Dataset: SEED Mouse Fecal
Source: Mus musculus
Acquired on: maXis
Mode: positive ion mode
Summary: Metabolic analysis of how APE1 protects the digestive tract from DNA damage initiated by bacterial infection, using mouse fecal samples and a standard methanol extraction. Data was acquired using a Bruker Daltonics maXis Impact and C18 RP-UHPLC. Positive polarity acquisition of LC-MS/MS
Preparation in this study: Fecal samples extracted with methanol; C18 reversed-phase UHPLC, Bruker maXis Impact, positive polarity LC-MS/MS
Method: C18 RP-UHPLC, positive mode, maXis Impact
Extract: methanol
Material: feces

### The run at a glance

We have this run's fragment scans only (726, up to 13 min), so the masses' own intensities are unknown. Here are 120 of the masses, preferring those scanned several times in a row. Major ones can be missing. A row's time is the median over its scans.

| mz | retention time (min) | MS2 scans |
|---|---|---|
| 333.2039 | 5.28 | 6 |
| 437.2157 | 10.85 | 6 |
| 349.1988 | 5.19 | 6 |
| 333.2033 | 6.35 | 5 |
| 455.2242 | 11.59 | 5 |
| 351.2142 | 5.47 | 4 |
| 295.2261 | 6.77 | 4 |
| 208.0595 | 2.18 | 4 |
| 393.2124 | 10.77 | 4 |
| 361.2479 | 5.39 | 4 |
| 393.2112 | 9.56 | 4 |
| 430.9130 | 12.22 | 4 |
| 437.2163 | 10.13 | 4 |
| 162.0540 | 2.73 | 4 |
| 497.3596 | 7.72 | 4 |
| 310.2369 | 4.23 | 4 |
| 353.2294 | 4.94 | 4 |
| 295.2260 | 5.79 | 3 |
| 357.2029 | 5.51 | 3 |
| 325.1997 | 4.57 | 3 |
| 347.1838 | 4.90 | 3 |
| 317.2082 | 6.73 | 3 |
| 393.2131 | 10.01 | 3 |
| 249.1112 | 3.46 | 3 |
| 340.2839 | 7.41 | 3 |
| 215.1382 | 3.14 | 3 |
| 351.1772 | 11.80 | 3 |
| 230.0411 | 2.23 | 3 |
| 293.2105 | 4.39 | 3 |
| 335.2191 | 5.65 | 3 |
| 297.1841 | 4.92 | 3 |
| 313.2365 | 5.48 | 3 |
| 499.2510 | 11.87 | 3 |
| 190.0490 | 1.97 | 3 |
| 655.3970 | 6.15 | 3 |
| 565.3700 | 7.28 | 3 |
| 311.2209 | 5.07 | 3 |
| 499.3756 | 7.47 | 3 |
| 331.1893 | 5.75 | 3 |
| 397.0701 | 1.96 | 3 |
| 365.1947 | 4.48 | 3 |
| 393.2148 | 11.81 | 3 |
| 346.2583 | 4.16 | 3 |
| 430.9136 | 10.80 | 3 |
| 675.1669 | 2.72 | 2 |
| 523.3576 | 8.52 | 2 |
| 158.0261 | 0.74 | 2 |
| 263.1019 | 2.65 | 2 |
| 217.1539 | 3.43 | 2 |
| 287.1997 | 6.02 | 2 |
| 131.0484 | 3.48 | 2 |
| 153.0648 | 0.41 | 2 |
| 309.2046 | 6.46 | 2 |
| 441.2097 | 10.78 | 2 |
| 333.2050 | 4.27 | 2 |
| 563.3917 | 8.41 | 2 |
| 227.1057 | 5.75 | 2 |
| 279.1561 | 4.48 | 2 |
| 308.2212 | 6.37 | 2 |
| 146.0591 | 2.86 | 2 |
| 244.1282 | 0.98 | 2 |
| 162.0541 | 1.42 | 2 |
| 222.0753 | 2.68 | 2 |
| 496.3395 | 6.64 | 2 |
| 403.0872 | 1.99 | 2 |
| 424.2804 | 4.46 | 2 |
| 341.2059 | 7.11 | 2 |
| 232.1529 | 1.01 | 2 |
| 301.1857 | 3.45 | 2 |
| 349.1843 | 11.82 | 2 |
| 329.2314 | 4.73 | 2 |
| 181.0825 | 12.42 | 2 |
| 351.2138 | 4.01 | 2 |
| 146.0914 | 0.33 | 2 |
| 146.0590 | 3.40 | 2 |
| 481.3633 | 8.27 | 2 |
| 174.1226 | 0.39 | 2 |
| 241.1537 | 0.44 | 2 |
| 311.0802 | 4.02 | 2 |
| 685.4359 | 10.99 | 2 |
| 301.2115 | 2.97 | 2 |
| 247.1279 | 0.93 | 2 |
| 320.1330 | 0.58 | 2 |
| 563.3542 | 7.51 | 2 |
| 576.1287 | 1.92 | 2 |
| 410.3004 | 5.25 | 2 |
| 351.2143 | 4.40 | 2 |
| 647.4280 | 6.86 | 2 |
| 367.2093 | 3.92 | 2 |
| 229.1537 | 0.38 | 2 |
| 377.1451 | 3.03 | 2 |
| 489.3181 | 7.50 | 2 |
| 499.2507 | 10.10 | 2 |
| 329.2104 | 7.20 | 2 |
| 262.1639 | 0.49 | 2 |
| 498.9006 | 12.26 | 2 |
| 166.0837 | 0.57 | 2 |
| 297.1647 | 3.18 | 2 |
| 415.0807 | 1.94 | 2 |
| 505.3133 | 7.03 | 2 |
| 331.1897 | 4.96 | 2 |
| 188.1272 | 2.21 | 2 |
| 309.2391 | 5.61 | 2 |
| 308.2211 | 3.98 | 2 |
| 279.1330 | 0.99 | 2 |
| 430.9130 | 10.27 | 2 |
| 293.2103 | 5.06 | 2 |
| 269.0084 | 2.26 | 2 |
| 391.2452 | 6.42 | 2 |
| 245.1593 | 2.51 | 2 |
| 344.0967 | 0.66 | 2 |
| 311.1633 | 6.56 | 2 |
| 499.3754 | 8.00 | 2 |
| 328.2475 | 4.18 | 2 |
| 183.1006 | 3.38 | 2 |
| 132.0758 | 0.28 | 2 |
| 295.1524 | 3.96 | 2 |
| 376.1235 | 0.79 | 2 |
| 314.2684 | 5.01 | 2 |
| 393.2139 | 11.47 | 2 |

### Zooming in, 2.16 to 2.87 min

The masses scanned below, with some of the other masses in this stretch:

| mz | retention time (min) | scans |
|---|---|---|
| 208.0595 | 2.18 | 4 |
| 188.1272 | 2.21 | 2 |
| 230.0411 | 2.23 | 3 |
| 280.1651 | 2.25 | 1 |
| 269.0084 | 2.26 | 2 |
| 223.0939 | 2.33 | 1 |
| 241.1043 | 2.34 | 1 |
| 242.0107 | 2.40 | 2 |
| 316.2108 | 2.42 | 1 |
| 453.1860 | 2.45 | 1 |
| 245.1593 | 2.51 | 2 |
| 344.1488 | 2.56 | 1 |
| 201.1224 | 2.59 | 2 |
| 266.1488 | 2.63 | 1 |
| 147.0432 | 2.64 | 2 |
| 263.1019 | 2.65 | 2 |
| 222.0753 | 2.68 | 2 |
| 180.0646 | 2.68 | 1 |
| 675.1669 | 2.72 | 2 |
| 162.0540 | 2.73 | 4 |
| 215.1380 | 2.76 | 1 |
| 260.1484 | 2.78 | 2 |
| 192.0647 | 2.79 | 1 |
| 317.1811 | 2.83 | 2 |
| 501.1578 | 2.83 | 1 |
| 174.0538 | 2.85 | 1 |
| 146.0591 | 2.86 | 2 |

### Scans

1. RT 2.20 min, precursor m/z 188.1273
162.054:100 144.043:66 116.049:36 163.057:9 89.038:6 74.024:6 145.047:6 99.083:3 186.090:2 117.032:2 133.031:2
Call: Best ion formula, uncertain: C9H18NO3+. This spectrum alone may not be enough to confirm it. Much of the strong signal is not assigned to this ion.

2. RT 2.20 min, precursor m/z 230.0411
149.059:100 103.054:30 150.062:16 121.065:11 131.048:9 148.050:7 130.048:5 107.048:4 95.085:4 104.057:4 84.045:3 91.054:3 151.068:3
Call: Small ions: 121.065 C8H9O+, 103.054 C8H7+. Formula candidates: C5H13NO7P+ 0.13.

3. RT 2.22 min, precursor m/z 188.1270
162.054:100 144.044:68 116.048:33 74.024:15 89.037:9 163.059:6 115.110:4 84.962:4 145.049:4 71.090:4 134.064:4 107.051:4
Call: Small ions: 74.024 C2H4NO2+.

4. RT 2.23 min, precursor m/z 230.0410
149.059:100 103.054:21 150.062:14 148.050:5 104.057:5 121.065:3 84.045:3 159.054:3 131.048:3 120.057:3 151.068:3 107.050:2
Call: Small ions: 103.054 C8H7+. Formula candidates: C5H13NO7P+ 0.11.

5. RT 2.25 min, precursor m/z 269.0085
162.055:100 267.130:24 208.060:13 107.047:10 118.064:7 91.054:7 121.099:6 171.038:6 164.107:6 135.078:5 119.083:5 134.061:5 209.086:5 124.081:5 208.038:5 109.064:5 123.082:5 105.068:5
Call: No annotation.

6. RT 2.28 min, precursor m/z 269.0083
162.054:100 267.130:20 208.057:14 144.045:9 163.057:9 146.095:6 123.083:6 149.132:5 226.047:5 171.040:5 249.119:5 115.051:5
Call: Unassigned.

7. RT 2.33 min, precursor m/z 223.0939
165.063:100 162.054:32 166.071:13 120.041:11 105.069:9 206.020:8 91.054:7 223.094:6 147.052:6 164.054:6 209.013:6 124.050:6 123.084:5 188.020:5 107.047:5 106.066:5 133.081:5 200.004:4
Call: Small ions: 105.069 C8H9+.

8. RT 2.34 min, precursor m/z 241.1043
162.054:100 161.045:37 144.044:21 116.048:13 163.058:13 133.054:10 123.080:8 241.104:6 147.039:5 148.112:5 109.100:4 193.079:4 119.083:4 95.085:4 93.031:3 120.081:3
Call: Small ions: 148.112 C10H14N+.

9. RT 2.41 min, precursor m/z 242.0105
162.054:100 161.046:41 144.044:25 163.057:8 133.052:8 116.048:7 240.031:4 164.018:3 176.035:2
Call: Ion C9H8NO5S+, likely [M+H]+ of C9H7NO5S; structure open. Confidence 0.97.
Annotated peaks: 162.054: C9H8NO2+ | 161.046: C9H7NO2+• | 144.044: C9H6NO+ | 116.048: C8H6N+
Structure candidates for C9H7NO5S [M+H]+, most likely first: 24% (2-oxo-1H-quinolin-8-yl) hydrogen sulfate, O=c1ccc2cccc(OS(=O)(=O)O)c2[nH]1 | 10% (8-hydroxyquinolin-5-yl) hydrogen sulfate, O=S(=O)(O)Oc1ccc(O)c2ncccc12 | 3% 2,8-Quinolinediol 2-sulfate, O=S(=O)(O)Oc1ccc2cccc(O)c2n1 | 63% not listed

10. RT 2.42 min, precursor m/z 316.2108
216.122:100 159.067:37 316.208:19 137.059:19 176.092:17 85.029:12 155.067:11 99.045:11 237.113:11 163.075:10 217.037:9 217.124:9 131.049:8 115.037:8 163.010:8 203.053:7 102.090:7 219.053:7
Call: [M+H]+ of C16H29NO5; best candidate, uncertain: COC(=O)CCC(=O)OCCN1C(C)(C)CC(O)CC1(C)C. Confidence 0.59.
Annotated peaks: 316.208: C16H30NO5+ (precursor) | 216.122: C10H18NO4+ | 163.075: C10H11O2+ | 159.067: C10H9NO+• | 137.059: C8H9O2+ | 131.049: C9H7O+ | 115.037: C5H7O3+ | 102.090: C5H12NO+ | 85.029: C4H5O2+
Structure candidates for C16H29NO5 [M+H]+, most likely first: 59% COC(=O)CCC(=O)OCCN1C(C)(C)CC(O)CC1(C)C | 6% C=C(CC(=O)OC)OOCCN1C(C)(C)CC(O)CC1(C)C | 3% COC(=O)CCC(=O)OCCN1C(C)(C)CCC(O)C1(C)C | 32% not listed

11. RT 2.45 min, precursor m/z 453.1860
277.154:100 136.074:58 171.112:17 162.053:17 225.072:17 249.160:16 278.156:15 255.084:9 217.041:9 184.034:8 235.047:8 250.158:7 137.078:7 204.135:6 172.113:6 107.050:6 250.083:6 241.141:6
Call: Ion C21H29N2O9+, likely [M+H]+ of C21H28N2O9; structure open. Confidence 0.93. Class: Organooxygen compounds.
Annotated peaks: 277.154: C15H21N2O3+ | 255.084: C12H15O6+ | 250.158: C18H20N+ | 241.141: C13H21O4+ | 171.112: C8H15N2O2+ | 136.074: C8H10NO+
Structure candidates for C21H28N2O9 [M+H]+, most likely first: 16% CC(C)CC1NC(=O)C(Cc2ccc(OC3OC(C(=O)O)C(O)C(O)C3O)cc2)NC1=O (in silico) | 5% CCC(C)C1NC(=O)C(Cc2ccc(OC3OC(C(=O)O)C(O)C(O)C3O)cc2)NC1=O (in silico) | 79% not listed

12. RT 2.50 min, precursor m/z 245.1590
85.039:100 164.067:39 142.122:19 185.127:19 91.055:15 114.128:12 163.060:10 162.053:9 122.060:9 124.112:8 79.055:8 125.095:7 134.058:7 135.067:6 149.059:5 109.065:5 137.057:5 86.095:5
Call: Small ions: 142.122 C8H16NO+, 114.128 C7H16N+, 85.039 C3H5N2O+.

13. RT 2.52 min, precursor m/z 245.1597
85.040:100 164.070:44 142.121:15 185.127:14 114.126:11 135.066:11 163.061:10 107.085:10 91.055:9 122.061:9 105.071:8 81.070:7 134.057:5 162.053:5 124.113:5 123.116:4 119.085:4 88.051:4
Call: Small ions: 85.040 C3H5N2O+. Formula candidates: C10H21N4O3+ 0.11.

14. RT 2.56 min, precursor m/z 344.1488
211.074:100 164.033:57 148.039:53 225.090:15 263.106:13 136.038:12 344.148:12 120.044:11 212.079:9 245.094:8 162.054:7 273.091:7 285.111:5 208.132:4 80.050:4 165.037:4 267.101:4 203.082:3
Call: Best ion formula, uncertain: C19H22NO5+. Confidence 0.57.
Annotated peaks: 344.148: C19H22NO5+ (precursor) | 285.111: C17H17O4+ | 263.106: C18H15O2+ | 245.094: C18H13O+ | 225.090: C15H13O2+ | 211.074: C14H11O2+ | 164.033: C8H6NO3+ | 162.054: C9H8NO2+ | 148.039: C8H6NO2+ | 136.038: C7H6NO2+ | 120.044: C7H6NO+

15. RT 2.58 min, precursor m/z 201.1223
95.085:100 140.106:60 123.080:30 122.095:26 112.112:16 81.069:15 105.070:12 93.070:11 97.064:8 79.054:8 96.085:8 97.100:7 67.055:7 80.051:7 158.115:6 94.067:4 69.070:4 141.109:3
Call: The ion is C9H17N2O3+. Confidence 1.00.
Annotated peaks: 140.106: C8H14NO+ | 123.080: C8H11O+ | 122.095: C8H12N+ | 112.112: C7H14N+ | 105.070: C8H9+ | 97.100: C7H13+ | 97.064: C6H9O+ | 95.085: C7H11+ | 93.070: C7H9+ | 81.069: C6H9+ | 79.054: C6H7+

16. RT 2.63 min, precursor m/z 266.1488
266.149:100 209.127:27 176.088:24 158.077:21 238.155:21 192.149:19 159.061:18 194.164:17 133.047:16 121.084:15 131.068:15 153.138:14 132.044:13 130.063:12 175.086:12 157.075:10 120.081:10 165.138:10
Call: Losses from the precursor: C2H2O3 to 192.149, C3H9NO2 to 175.086. Small ions: 165.138 C10H17N2+, 153.138 C9H17N2+, 120.081 C8H10N+. Possible markers: 120.081 (phenylalanine immonium).

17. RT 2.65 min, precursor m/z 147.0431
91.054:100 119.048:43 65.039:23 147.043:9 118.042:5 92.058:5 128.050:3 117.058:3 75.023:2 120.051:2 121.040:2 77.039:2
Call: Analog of Indole-4-carboxaldehyde (O=Cc1cccc2[nH]ccc12); mass difference +0.9840, +O -HN. 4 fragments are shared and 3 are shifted. So [M+H]+ of C9H6O2. Likely change: NH replaced by O (such as amide to acid). The scaffold is a hypothesis.
Annotated peaks: 147.043: C9H7O2+ (precursor) | 119.048: C8H7O+ | 91.054: C7H7+ | 65.039: C5H5+

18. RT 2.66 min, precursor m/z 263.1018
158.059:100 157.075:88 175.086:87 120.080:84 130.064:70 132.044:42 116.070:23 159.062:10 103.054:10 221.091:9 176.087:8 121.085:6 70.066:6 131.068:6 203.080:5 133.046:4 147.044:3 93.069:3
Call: Ion C13H15N2O4+, likely [M+H]+ of C13H14N2O4; structure open. Confidence 0.96.
Annotated peaks: 221.091: C11H13N2O3+ | 203.080: C11H11N2O2+ | 175.086: C10H11N2O+ | 158.059: C10H8NO+ | 157.075: C10H9N2+ | 132.044: C8H6NO+ | 130.064: C9H8N+ | 120.080: C8H10N+ | 116.070: C5H10NO2+ | 103.054: C8H7+

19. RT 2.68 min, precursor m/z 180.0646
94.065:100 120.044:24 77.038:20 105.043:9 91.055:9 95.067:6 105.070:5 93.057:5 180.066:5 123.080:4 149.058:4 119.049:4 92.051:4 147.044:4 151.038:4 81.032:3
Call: [M+H]+ of C9H9NO3. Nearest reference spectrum 4-Acetamidobenzoic acid, CC(=O)Nc1ccc(C(=O)O)cc1; the fit is partial, so an isomer is as likely. Class: Benzenoids > Benzene and substituted derivatives.
Annotated peaks: 180.066: C9H10NO3+ (precursor) | 120.044: C7H6NO+ | 94.065: C6H8N+ | 77.038: C6H5+

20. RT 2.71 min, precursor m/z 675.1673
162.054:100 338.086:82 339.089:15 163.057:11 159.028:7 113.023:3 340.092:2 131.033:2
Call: Best ion formula, uncertain: C30H31N2O16+. Confidence 0.67.
Annotated peaks: 338.086: C15H16NO8+ | 162.054: C9H8NO2+ | 159.028: C6H7O5+

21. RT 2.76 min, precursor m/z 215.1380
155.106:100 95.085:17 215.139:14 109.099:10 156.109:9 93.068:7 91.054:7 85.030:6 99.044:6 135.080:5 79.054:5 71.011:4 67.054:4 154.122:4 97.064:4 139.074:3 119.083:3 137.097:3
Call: Ion C10H19N2O3+, likely [M+H]+ of C10H18N2O3; structure open. Confidence 0.77.
Annotated peaks: 215.139: C10H19N2O3+ (precursor) | 155.106: C9H15O2+ | 135.080: C9H11O+ | 99.044: C5H7O2+ | 95.085: C7H11+ | 91.054: C7H7+ | 79.054: C6H7+ | 67.054: C5H7+
Structure candidates for C10H18N2O3 [M+H]+, most likely first: 14% Dethiobiotin, CC1NC(=O)NC1CCCCCC(=O)O | 4% methyl 3-[(carbamoylamino)methyl]-4-methylhex-2-enoate, CCC(C)C(=CC(=O)OC)CNC(N)=O | 3% 2-[4-[(carbamoylamino)methyl]cyclohexyl]acetic acid, NC(=O)NCC1CCC(CC(=O)O)CC1 | 79% not listed

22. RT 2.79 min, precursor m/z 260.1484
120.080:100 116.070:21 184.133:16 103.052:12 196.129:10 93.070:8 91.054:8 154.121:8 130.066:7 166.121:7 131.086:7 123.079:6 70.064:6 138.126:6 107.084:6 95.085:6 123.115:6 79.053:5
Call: Best ion formula, uncertain: C12H22NO5+. Confidence 0.65.
Annotated peaks: 184.133: C10H18NO2+ | 166.121: C10H16NO+ | 154.121: C9H16NO+ | 131.086: C10H11+ | 123.079: C8H11O+ | 120.080: C8H10N+ | 116.070: C5H10NO2+ | 95.085: C7H11+ | 93.070: C7H9+ | 91.054: C7H7+ | 79.053: C6H7+ | 70.064: C4H8N+

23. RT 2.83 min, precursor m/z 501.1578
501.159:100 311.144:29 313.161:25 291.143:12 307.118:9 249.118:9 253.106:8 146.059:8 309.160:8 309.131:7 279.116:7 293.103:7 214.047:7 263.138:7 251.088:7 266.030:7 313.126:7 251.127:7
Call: No annotation.

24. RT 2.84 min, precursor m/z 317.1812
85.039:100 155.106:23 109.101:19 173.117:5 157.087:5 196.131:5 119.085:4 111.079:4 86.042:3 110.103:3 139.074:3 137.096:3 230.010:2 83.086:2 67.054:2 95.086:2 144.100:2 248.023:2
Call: Best ion formula, uncertain: C13H25N4O5+. This spectrum alone may not be enough to confirm it. Confidence 0.72.
Annotated peaks: 196.131: C11H18NO2+ | 173.117: C9H17O3+ | 155.106: C9H15O2+ | 109.101: C8H13+ | 85.039: C3H5N2O+

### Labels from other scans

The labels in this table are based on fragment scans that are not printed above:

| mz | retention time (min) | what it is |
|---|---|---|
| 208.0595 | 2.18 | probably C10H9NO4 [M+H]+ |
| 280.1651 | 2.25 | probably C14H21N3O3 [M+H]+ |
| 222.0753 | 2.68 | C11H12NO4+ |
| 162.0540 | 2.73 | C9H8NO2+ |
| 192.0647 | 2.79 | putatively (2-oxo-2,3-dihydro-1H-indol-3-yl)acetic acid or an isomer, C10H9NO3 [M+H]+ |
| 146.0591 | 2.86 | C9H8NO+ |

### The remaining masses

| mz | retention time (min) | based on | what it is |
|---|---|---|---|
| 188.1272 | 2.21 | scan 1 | tentatively C9H18NO3+ (the spectrum may be mixed) |
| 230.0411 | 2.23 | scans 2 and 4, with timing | probably [M+Na]+ of the molecule that gives 208.0595 (C10H9NO4) |
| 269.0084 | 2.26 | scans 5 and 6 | unlabelled |
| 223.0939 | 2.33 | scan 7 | unlabelled |
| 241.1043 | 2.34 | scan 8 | unlabelled |
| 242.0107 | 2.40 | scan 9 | probably C9H7NO5S [M+H]+ |
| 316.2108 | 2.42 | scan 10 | tentatively COC(=O)CCC(=O)OCCN1C(C)(C)CC(O)CC1(C)C, C16H29NO5 [M+H]+, usually a lab contaminant |
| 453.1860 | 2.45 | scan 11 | probably C21H28N2O9 [M+H]+ |
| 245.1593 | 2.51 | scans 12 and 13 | unlabelled |
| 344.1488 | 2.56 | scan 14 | tentatively C19H22NO5+ |
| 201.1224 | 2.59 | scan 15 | C9H17N2O3+ |
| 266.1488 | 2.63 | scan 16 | unlabelled |
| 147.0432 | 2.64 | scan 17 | probably C9H6O2 [M+H]+ |
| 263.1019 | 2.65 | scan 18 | probably C13H14N2O4 [M+H]+ |
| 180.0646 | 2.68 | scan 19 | tentatively 4-Acetamidobenzoic acid or an isomer, C9H9NO3 [M+H]+ |
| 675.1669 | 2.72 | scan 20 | tentatively C30H31N2O16+ |
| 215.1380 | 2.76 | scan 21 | probably C10H18N2O3 [M+H]+ |
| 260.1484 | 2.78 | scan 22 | tentatively C12H22NO5+ |
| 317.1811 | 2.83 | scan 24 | tentatively C13H25N4O5+ |
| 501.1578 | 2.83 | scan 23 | unlabelled |
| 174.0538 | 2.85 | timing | probably [M+H-H2O]+ of the molecule that gives 192.0647 (putatively (2-oxo-2,3-dihydro-1H-indol-3-yl)acetic acid or an isomer) |

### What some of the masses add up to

- At 2.18 min, 2 masses probably come from one molecule, C10H9NO4: 208.0595 [M+H]+ and 230.0411 [M+Na]+.
- At 2.79 min, 2 masses probably come from one molecule, putatively (2-oxo-2,3-dihydro-1H-indol-3-yl)acetic acid or an isomer (C10H9NO3): 192.0647 [M+H]+ and 174.0538 [M+H-H2O]+.